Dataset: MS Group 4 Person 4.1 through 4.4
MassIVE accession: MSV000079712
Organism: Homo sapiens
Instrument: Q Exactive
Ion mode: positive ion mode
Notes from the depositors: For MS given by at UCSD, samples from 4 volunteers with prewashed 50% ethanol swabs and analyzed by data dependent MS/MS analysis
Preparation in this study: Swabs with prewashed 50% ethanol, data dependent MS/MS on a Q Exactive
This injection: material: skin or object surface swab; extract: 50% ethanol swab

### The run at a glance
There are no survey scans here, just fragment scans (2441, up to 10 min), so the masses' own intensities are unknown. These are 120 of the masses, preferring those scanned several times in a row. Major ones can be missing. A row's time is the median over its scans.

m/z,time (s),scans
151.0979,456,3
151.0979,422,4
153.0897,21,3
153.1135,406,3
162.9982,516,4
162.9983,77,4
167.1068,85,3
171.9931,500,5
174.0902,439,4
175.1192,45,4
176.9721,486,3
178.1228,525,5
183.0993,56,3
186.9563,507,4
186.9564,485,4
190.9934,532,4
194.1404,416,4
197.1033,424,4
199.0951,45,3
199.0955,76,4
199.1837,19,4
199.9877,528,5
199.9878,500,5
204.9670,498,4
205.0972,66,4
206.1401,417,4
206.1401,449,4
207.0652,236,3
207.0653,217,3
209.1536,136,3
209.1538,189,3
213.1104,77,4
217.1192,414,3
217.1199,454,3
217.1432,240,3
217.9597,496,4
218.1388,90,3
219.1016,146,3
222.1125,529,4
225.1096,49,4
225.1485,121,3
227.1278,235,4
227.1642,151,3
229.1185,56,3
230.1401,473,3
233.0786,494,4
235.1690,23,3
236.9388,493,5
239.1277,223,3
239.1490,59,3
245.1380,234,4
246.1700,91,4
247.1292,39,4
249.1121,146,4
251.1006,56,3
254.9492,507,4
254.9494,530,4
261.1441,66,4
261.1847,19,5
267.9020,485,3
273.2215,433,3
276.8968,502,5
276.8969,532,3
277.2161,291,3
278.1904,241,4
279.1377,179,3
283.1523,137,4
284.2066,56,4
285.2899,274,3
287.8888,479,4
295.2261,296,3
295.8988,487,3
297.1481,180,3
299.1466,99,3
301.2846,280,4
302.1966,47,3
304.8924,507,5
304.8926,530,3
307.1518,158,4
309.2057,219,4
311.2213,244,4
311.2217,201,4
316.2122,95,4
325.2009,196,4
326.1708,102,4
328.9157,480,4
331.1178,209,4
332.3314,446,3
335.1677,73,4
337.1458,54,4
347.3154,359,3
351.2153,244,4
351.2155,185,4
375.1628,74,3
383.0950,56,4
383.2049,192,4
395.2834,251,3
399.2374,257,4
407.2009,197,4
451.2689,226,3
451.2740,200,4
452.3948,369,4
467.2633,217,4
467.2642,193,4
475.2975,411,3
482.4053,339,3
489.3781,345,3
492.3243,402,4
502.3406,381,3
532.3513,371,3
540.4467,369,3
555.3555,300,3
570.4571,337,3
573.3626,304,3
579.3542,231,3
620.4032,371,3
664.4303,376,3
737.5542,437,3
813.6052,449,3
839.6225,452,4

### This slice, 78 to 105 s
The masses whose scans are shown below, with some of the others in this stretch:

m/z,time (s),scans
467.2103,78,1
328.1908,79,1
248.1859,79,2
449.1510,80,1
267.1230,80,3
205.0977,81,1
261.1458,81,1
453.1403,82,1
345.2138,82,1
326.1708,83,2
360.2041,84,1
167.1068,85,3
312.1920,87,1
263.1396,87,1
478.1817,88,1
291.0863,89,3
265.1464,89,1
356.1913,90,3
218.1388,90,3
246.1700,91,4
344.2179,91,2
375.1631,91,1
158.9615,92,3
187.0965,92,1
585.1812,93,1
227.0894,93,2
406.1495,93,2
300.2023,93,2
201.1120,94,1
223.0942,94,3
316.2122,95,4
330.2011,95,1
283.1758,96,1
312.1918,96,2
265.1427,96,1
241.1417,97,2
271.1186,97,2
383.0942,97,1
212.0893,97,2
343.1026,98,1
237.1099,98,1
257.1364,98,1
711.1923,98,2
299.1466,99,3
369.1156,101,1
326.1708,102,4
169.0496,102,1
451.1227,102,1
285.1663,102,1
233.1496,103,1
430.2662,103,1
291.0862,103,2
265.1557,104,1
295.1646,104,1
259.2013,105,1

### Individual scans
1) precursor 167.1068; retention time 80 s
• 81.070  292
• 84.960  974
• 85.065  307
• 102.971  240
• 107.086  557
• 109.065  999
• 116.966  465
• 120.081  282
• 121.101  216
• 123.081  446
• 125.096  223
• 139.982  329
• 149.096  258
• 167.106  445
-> Neutral losses: H2O to 149.096, C2H2O to 125.096, CH2O2 to 121.101, C2H4O2 to 107.086. Small ions: 125.096 C8H13O+, 123.081 C8H11O+, 121.101 C9H13+, 120.081 C8H10N+, 109.065 C7H9O+, 107.086 C8H11+, 85.065 C5H9O+, 81.070 C6H9+. Commonly read as 120.081 (phenylalanine immonium), though other structures fit. Formula: undetermined. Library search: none.

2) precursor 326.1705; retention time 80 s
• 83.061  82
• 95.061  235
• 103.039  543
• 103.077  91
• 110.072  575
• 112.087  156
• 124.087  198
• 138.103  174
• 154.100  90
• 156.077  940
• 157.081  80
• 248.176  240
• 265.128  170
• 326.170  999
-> Likely formula C15H23N3O5 ([M+H]+, ion C15H24N3O5+). Estimated probability 0.96.
Candidates for C15H23N3O5 [M+H]+, with the chance of each:
  O=C(O)CCCCCCCC(=O)NC(Cc1cnc[nH]1)C(=O)O (in silico): 0.12
  none of these: 0.88
Peak assignments:
  m/z 326.170 C15H24N3O5+ (precursor)
  m/z 248.176 C14H22N3O+ (CH2O4 lost)
  m/z 156.077 C6H10N3O2+ (C9H14O3 lost)
  m/z 138.103 C7H12N3+ (C8H12O5 lost)
  m/z 124.087 C6H10N3+
  m/z 112.087 C5H10N3+
  m/z 110.072 C5H8N3+
  m/z 103.039 C4H7O3+
  m/z 95.061 C5H7N2+
  m/z 83.061 C4H7N2+

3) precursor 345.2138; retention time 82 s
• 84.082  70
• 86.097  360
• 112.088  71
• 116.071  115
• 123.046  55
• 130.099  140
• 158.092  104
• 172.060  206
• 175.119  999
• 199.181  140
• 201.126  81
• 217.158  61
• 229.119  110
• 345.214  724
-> Candidate ion formulas, none certain: C15H29N4O5+, score 0.72. Top candidate: [M+H]+ of C15H28N4O5. If C15H29N4O5+: fragment formulas: 229.119 C10H17N2O4+, 199.181 C11H23N2O+, 175.119 C6H15N4O2+, 172.060 C7H10NO4+, 158.092 C6H12N3O2+, 116.071 C5H10NO2+, 86.097 C5H12N+. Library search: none.

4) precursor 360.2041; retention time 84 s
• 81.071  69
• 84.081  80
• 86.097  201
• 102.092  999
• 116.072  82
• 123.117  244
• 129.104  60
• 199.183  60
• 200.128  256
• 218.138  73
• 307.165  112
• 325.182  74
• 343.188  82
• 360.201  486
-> Small ions: 123.117 C9H15+, 102.092 C5H12NO+, 86.097 C5H12N+, 84.081 C5H10N+. Commonly read as 86.097 (leucine or isoleucine immonium), though other structures fit. Formula: undetermined. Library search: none.

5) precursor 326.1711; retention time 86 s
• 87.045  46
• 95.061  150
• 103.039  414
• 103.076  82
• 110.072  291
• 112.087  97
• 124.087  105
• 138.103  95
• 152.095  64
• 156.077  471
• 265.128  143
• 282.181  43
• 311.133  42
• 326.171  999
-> Likely formula C15H23N3O5 ([M+H]+, ion C15H24N3O5+). Estimated probability 0.97. Class: Carboxylic acids and derivatives.
Candidates for C15H23N3O5 [M+H]+, with the chance of each:
  O=C(O)CCCCCCCC(=O)NC(Cc1cnc[nH]1)C(=O)O (in silico): 0.12
  none of these: 0.88
Peak assignments:
  m/z 326.171 C15H24N3O5+ (precursor)
  m/z 282.181 C14H24N3O3+ (CO2 lost)
  m/z 156.077 C6H10N3O2+ (C9H14O3 lost)
  m/z 152.095 C8H12N2O+•
  m/z 138.103 C7H12N3+ (C8H12O5 lost)
  m/z 124.087 C6H10N3+
  m/z 112.087 C5H10N3+
  m/z 110.072 C5H8N3+
  m/z 103.076 C5H11O2+
  m/z 103.039 C4H7O3+
  m/z 95.061 C5H7N2+
  m/z 87.045 C4H7O2+

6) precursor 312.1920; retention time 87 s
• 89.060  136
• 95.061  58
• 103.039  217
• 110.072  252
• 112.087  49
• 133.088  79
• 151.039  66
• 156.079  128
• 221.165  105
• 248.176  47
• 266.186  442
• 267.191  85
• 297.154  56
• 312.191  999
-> Composition C15H26N3O4+; not identified further. Estimated probability 0.96. Class: Carboxylic acids and derivatives.
Peak assignments:
  m/z 312.191 C15H26N3O4+ (precursor)
  m/z 266.186 C14H24N3O2+ (CH2O2 lost)
  m/z 248.176 C14H22N3O+ (CH2O2 + H2O lost)
  m/z 221.165 C13H21N2O+ (C2H5NO3 lost)
  m/z 151.039 C8H7O3+ (C7H19N3O lost)
  m/z 112.087 C5H10N3+
  m/z 110.072 C5H8N3+
  m/z 103.039 C4H7O3+
  m/z 95.061 C5H7N2+

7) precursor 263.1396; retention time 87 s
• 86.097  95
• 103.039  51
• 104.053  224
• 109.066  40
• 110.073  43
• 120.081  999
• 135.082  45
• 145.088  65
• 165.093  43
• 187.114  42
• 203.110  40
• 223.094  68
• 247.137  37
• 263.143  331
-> Likely formula C14H18N2O3 ([M+H]+, ion C14H19N2O3+). Estimated probability 0.82.
Peak assignments:
  m/z 120.081 C8H10N+ (C6H9NO3 lost)
  m/z 103.039 C4H7O3+ (C10H12N2 lost)
  m/z 86.097 C5H12N+ (C9H7NO3 lost)

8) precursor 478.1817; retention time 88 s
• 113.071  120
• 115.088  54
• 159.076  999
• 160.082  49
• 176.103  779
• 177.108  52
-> Small ions: 159.076 C6H11N2O3+, 113.071 C5H9N2O+. Formula: undetermined. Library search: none.

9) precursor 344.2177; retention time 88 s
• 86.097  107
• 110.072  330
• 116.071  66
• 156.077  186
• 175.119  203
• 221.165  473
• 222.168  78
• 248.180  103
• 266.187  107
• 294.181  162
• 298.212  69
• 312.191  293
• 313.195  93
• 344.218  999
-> Neutral losses: CH4O to 312.191, CH2O2 to 298.212. Candidate ion formulas, none certain: C16H30N3O5+, score 0.73. Top candidate: [M+H]+ of C16H29N3O5. If C16H30N3O5+: fragment formulas: 312.191 C15H26N3O4+, 298.212 C15H28N3O3+, 294.181 C15H24N3O3+, 266.187 C14H24N3O2+, 221.165 C13H21N2O+, 156.077 C6H10N3O2+, 116.071 C5H10NO2+, 110.072 C5H8N3+, 86.097 C5H12N+. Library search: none.

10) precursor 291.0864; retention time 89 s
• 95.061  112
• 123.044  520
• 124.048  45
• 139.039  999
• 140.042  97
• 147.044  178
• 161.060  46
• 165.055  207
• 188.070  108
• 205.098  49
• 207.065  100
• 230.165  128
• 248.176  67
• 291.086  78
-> Putatively epicatechin (C15H14O6, [M+H]+): Oc1cc(O)c2c(c1)OC(c1ccc(O)c(O)c1)C(O)C2 The isomer 3`,4,4`,5,7-Pentahydroxyflavan (Oc1cc(O)c2c(c1)OC(c1ccc(O)c(O)c1)CC2O) fits about as well. Compound class: Phenylpropanoids and polyketides / Flavonoids.
Peak assignments:
  m/z 291.086 C15H15O6+ (precursor)
  m/z 207.065 C11H11O4+ (C4H4O2 lost)
  m/z 165.055 C9H9O3+ (C6H6O3 lost)
  m/z 161.060 C10H9O2+ (C5H6O4 lost)
  m/z 147.044 C9H7O2+ (C6H8O4 lost)
  m/z 139.039 C7H7O3+ (C8H8O3 lost)
  m/z 123.044 C7H7O2+ (C8H8O4 lost)

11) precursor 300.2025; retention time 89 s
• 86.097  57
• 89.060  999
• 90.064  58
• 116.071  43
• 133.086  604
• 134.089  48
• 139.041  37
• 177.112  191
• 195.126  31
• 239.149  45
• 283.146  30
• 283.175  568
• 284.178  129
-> Hexaethylene glycol, OCCOCCOCCOCCOCCOCCO; C12H26O7, [M+NH4]+. No standard was run. Estimated probability 0.92. Class: Organooxygen compounds.
Candidates for C12H26O7 [M+NH4]+, with the chance of each:
  Hexaethylene glycol, OCCOCCOCCOCCOCCOCCO: 0.92
  none of these: 0.08
Peak assignments:
  m/z 283.175 C12H27O7+ (NH3 lost)
  m/z 239.149 C10H23O6+ (C2H7NO lost)
  m/z 133.086 C6H13O3+
  m/z 89.060 C4H9O2+

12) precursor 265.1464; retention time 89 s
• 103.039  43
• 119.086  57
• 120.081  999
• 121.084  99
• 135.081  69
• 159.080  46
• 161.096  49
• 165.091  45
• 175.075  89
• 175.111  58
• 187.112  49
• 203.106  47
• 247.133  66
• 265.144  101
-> Small ions: 120.081 C8H10N+, 119.086 C9H11+. Commonly read as 120.081 (phenylalanine immonium), though other structures fit. Candidate ion formulas, none certain: C15H22ClN2+, score 0.42. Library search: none.

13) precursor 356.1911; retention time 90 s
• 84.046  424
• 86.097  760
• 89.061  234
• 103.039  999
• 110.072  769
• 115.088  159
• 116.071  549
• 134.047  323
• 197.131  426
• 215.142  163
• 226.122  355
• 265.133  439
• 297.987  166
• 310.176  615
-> Ion formula probably C14H30NO9+. This spectrum alone may not be enough to confirm it.

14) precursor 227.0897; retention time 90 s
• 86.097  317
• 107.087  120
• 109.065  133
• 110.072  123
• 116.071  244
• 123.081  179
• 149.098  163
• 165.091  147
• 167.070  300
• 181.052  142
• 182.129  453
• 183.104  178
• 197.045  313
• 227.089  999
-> Small ions: 116.071 C5H10NO2+. Formula: undetermined. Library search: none.

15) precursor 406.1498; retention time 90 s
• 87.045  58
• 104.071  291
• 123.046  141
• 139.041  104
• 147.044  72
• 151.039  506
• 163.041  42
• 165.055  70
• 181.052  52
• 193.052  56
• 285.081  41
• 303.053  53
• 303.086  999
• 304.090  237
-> Likely formula C20H23NO8 ([M+H]+, ion C20H24NO8+). Estimated probability 0.95.
Candidates for C20H23NO8 [M+H]+, with the chance of each:
  O=C(O)CCCNCc1c(O)cc(O)c2c1OC(c1ccc(O)c(O)c1)C(O)C2 (in silico): 0.20
  none of these: 0.80
Peak assignments:
  m/z 303.086 C16H15O6+ (C4H9NO2 lost)
  m/z 165.055 C9H9O3+
  m/z 151.039 C8H7O3+
  m/z 147.044 C9H7O2+
  m/z 104.071 C4H10NO2+

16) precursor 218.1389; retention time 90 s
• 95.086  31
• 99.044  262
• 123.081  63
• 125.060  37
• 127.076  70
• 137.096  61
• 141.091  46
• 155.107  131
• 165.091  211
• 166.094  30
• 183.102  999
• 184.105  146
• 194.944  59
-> Likely formula C10H16O4 ([M+NH4]+, ion C10H20NO4+). Estimated probability 0.99.
Candidates for C10H16O4 [M+NH4]+, with the chance of each:
  6,9-dioxo-decanoic acid, CC(=O)CCC(=O)CCCCC(=O)O: 0.18
  none of these: 0.82
Peak assignments:
  m/z 183.102 C10H15O3+ (H2O + NH3 lost)
  m/z 165.091 C10H13O2+ (2 H2O + NH3 lost)
  m/z 155.107 C9H15O2+ (CH5NO2 lost)
  m/z 141.091 C8H13O2+ (C2H7NO2 lost)
  m/z 137.096 C9H13O+
  m/z 127.076 C7H11O2+ (C3H9NO2 lost)
  m/z 123.081 C8H11O+
  m/z 99.044 C5H7O2+ (C5H13NO2 lost)

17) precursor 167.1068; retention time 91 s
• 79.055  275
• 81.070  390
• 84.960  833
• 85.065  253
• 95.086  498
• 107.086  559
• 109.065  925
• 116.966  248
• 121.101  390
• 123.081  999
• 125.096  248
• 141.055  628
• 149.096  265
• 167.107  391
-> Neutral losses: H2O to 149.096, C2H2O to 125.096, CH2O2 to 121.101, C2H4O2 to 107.086. Small ions: 149.096 C10H13O+, 125.096 C8H13O+, 123.081 C8H11O+, 121.101 C9H13+, 109.065 C7H9O+, 107.086 C8H11+, 95.086 C7H11+, 85.065 C5H9O+, 81.070 C6H9+, 79.055 C6H7+. Formula: undetermined. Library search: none.

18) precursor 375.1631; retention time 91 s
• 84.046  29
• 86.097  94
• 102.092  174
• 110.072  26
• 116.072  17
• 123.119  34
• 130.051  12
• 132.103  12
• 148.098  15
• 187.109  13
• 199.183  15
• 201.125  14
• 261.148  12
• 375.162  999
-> Small ions: 102.092 C5H12NO+, 86.097 C5H12N+. Commonly read as 86.097 (leucine or isoleucine immonium), though other structures fit. Formula: undetermined. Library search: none.

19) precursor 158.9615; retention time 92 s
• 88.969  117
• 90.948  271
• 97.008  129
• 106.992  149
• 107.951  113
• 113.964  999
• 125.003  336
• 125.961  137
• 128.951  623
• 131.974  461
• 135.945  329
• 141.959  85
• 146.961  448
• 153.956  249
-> Reads as salt cluster ion. Estimated probability 0.80.

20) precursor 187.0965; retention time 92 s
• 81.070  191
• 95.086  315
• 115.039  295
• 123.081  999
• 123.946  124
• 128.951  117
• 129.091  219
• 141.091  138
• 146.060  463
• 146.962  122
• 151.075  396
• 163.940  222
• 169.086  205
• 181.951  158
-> Neutral losses: H2O to 169.086, 2 H2O to 151.075, CH2O2 to 141.091, CH2O2 + H2O to 123.081. Small ions: 129.091 C7H13O2+, 123.081 C8H11O+, 115.039 C5H7O3+, 95.086 C7H11+, 81.070 C6H9+. Formula: undetermined. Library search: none.

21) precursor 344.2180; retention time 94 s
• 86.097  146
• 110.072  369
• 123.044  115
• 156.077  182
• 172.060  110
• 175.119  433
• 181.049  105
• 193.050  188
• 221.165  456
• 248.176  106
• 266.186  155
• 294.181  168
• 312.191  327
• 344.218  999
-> Neutral losses: CH4O to 312.191. Small ions: 156.077 C6H10N3O2+, 123.044 C7H7O2+, 86.097 C5H12N+. Commonly read as 86.097 (leucine or isoleucine immonium), though other structures fit. Formula: undetermined. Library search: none.

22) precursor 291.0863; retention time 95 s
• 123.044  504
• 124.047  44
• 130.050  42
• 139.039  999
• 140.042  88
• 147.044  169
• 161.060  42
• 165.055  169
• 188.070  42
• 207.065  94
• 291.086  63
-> Putatively epicatechin (C15H14O6, [M+H]+): c1c(C2Oc3cc(O)cc(O)c3CC2O)ccc(O)c1O Could also be 3`,4,4`,5,7-Pentahydroxyflavan (Oc1cc(O)c2c(c1)OC(c1ccc(O)c(O)c1)CC2O). Class: Flavonoids.
Peak assignments:
  m/z 291.086 C15H15O6+ (precursor)
  m/z 207.065 C11H11O4+ (C4H4O2 lost)
  m/z 165.055 C9H9O3+ (C6H6O3 lost)
  m/z 161.060 C10H9O2+ (C5H6O4 lost)
  m/z 147.044 C9H7O2+ (C6H8O4 lost)
  m/z 139.039 C7H7O3+ (C8H8O3 lost)
  m/z 123.044 C7H7O2+ (C8H8O4 lost)

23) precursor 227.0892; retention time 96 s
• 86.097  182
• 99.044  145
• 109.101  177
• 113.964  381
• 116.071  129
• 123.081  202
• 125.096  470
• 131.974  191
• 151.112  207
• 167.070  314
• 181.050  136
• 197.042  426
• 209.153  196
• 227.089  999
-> Small ions: 125.096 C8H13O+, 116.071 C5H10NO2+, 99.044 C5H7O2+. Formula: undetermined. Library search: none.

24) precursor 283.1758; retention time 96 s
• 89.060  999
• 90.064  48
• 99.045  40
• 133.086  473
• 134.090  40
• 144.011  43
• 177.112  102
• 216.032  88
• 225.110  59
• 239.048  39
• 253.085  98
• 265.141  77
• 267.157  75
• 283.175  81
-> Elutes with scan 11, and the two masses fit one molecule, C12H26O7, as [M+NH4]+ there and [M+H]+ here. Likely Hexaethylene glycol, OCCOCCOCCOCCOCCOCCO or a close isomer (C12H26O7, [M+H]+). Estimated probability 0.73. Class: Organooxygen compounds.
Candidates for C12H26O7 [M+H]+, with the chance of each:
  Hexaethylene glycol, OCCOCCOCCOCCOCCOCCO: 0.44
  none of these: 0.56
Peak assignments:
  m/z 283.175 C12H27O7+ (precursor)
  m/z 177.112 C8H17O4+ (C4H10O3 lost)
  m/z 133.086 C6H13O3+ (C6H14O4 lost)
  m/z 99.045 C5H7O2+
  m/z 89.060 C4H9O2+ (C8H18O5 lost)

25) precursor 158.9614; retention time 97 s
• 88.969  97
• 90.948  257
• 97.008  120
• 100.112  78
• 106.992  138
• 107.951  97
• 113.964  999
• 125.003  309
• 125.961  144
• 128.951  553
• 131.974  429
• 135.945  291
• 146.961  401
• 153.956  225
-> Reads as salt cluster ion. Estimated probability 0.80.

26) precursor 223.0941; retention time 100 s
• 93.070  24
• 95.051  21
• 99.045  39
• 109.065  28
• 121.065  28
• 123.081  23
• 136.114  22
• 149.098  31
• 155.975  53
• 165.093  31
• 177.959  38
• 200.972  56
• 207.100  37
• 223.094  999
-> Appears at about the same time as scan 16, and the two masses fit one molecule, C10H16O4, as [M+NH4]+ there and [M+Na]+ here. Without that clue: Small ions: 123.081 C8H11O+, 109.065 C7H9O+, 99.045 C5H7O2+, 93.070 C7H9+. Formula: undetermined. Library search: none.

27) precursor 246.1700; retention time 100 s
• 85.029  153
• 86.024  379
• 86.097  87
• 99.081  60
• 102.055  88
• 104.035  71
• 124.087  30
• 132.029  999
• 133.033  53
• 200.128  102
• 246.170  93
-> Composition C12H24NO4+; not identified further. Estimated probability 0.99. Class: Carboxylic acids and derivatives.
Peak assignments:
  m/z 246.170 C12H24NO4+ (precursor)
  m/z 200.128 C10H18NO3+ (C2H6O lost)
  m/z 132.029 C4H6NO4+ (C8H18 lost)
  m/z 104.035 C3H6NO3+ (C9H18O lost)
  m/z 102.055 C4H8NO2+ (C8H16O2 lost)
  m/z 99.081 C6H11O+ (C6H13NO3 lost)
  m/z 86.097 C5H12N+ (C7H12O4 lost)
  m/z 86.024 C3H4NO2+ (C9H20O2 lost)
  m/z 85.029 C4H5O2+ (C8H19NO2 lost)

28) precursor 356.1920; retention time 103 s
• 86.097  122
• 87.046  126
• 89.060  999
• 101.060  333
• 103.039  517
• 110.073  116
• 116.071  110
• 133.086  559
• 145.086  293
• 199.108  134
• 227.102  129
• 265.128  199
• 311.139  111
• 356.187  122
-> Ion formula probably C14H30NO9+. Estimated probability 0.69.
Peak assignments:
  m/z 265.128 C11H21O7+ (C3H9NO2 lost)
  m/z 145.086 C7H13O3+
  m/z 133.086 C6H13O3+
  m/z 103.039 C4H7O3+
  m/z 101.060 C5H9O2+
  m/z 89.060 C4H9O2+

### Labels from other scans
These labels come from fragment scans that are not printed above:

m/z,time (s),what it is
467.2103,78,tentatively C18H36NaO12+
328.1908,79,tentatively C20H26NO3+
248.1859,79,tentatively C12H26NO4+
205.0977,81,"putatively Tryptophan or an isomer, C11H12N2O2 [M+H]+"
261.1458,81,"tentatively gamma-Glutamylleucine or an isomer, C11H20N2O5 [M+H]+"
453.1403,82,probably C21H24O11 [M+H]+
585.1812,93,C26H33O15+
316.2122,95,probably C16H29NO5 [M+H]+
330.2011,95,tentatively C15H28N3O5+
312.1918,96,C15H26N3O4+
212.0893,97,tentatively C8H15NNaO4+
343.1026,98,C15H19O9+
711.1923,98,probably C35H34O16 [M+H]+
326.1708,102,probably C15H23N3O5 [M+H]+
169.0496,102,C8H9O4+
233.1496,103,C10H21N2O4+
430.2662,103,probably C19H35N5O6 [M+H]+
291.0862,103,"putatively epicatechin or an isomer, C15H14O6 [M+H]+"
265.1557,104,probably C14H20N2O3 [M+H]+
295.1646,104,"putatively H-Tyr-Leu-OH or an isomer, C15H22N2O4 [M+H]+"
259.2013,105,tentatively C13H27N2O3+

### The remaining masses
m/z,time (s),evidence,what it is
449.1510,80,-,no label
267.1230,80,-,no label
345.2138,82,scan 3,no label
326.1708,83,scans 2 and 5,probably C15H23N3O5 [M+H]+
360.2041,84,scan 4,no label
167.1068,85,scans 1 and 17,no label
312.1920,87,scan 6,C15H26N3O4+
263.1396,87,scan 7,probably C14H18N2O3 [M+H]+
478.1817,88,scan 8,no label
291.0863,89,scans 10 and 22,"putatively epicatechin or an isomer, C15H14O6 [M+H]+"
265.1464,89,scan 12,no label
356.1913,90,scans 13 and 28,tentatively C14H30NO9+
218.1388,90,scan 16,probably C10H16O4 [M+NH4]+
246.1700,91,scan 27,C12H24NO4+
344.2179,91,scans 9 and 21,no label
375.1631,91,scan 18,no label
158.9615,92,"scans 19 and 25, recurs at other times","probably a salt cluster ion (perhaps background, or a peak's tail)"
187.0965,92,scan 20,no label
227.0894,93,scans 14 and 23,no label
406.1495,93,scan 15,probably C20H23NO8 [M+H]+
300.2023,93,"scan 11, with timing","probably [M+NH4]+ of the molecule that gives 283.1758 (likely Hexaethylene glycol or an isomer), usually a lab contaminant"
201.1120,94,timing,probably [M+H]+ of the molecule that gives 218.1388 (C10H16O4)
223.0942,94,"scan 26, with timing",probably [M+Na]+ of the molecule that gives 218.1388 (C10H16O4)
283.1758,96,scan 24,"likely Hexaethylene glycol or an isomer, C12H26O7 [M+H]+, usually a lab contaminant"
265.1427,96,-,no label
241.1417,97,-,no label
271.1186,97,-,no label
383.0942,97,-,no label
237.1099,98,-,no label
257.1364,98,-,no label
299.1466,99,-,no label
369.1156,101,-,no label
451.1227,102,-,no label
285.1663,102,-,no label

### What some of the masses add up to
- At 90 s, 3 masses probably come from one molecule, C10H16O4: 218.1388 [M+NH4]+, 201.1120 [M+H]+ and 223.0942 [M+Na]+.
- At 96 s, 2 masses probably come from one molecule, likely Hexaethylene glycol or an isomer (C12H26O7), usually a lab contaminant: 283.1758 [M+H]+ and 300.2023 [M+NH4]+.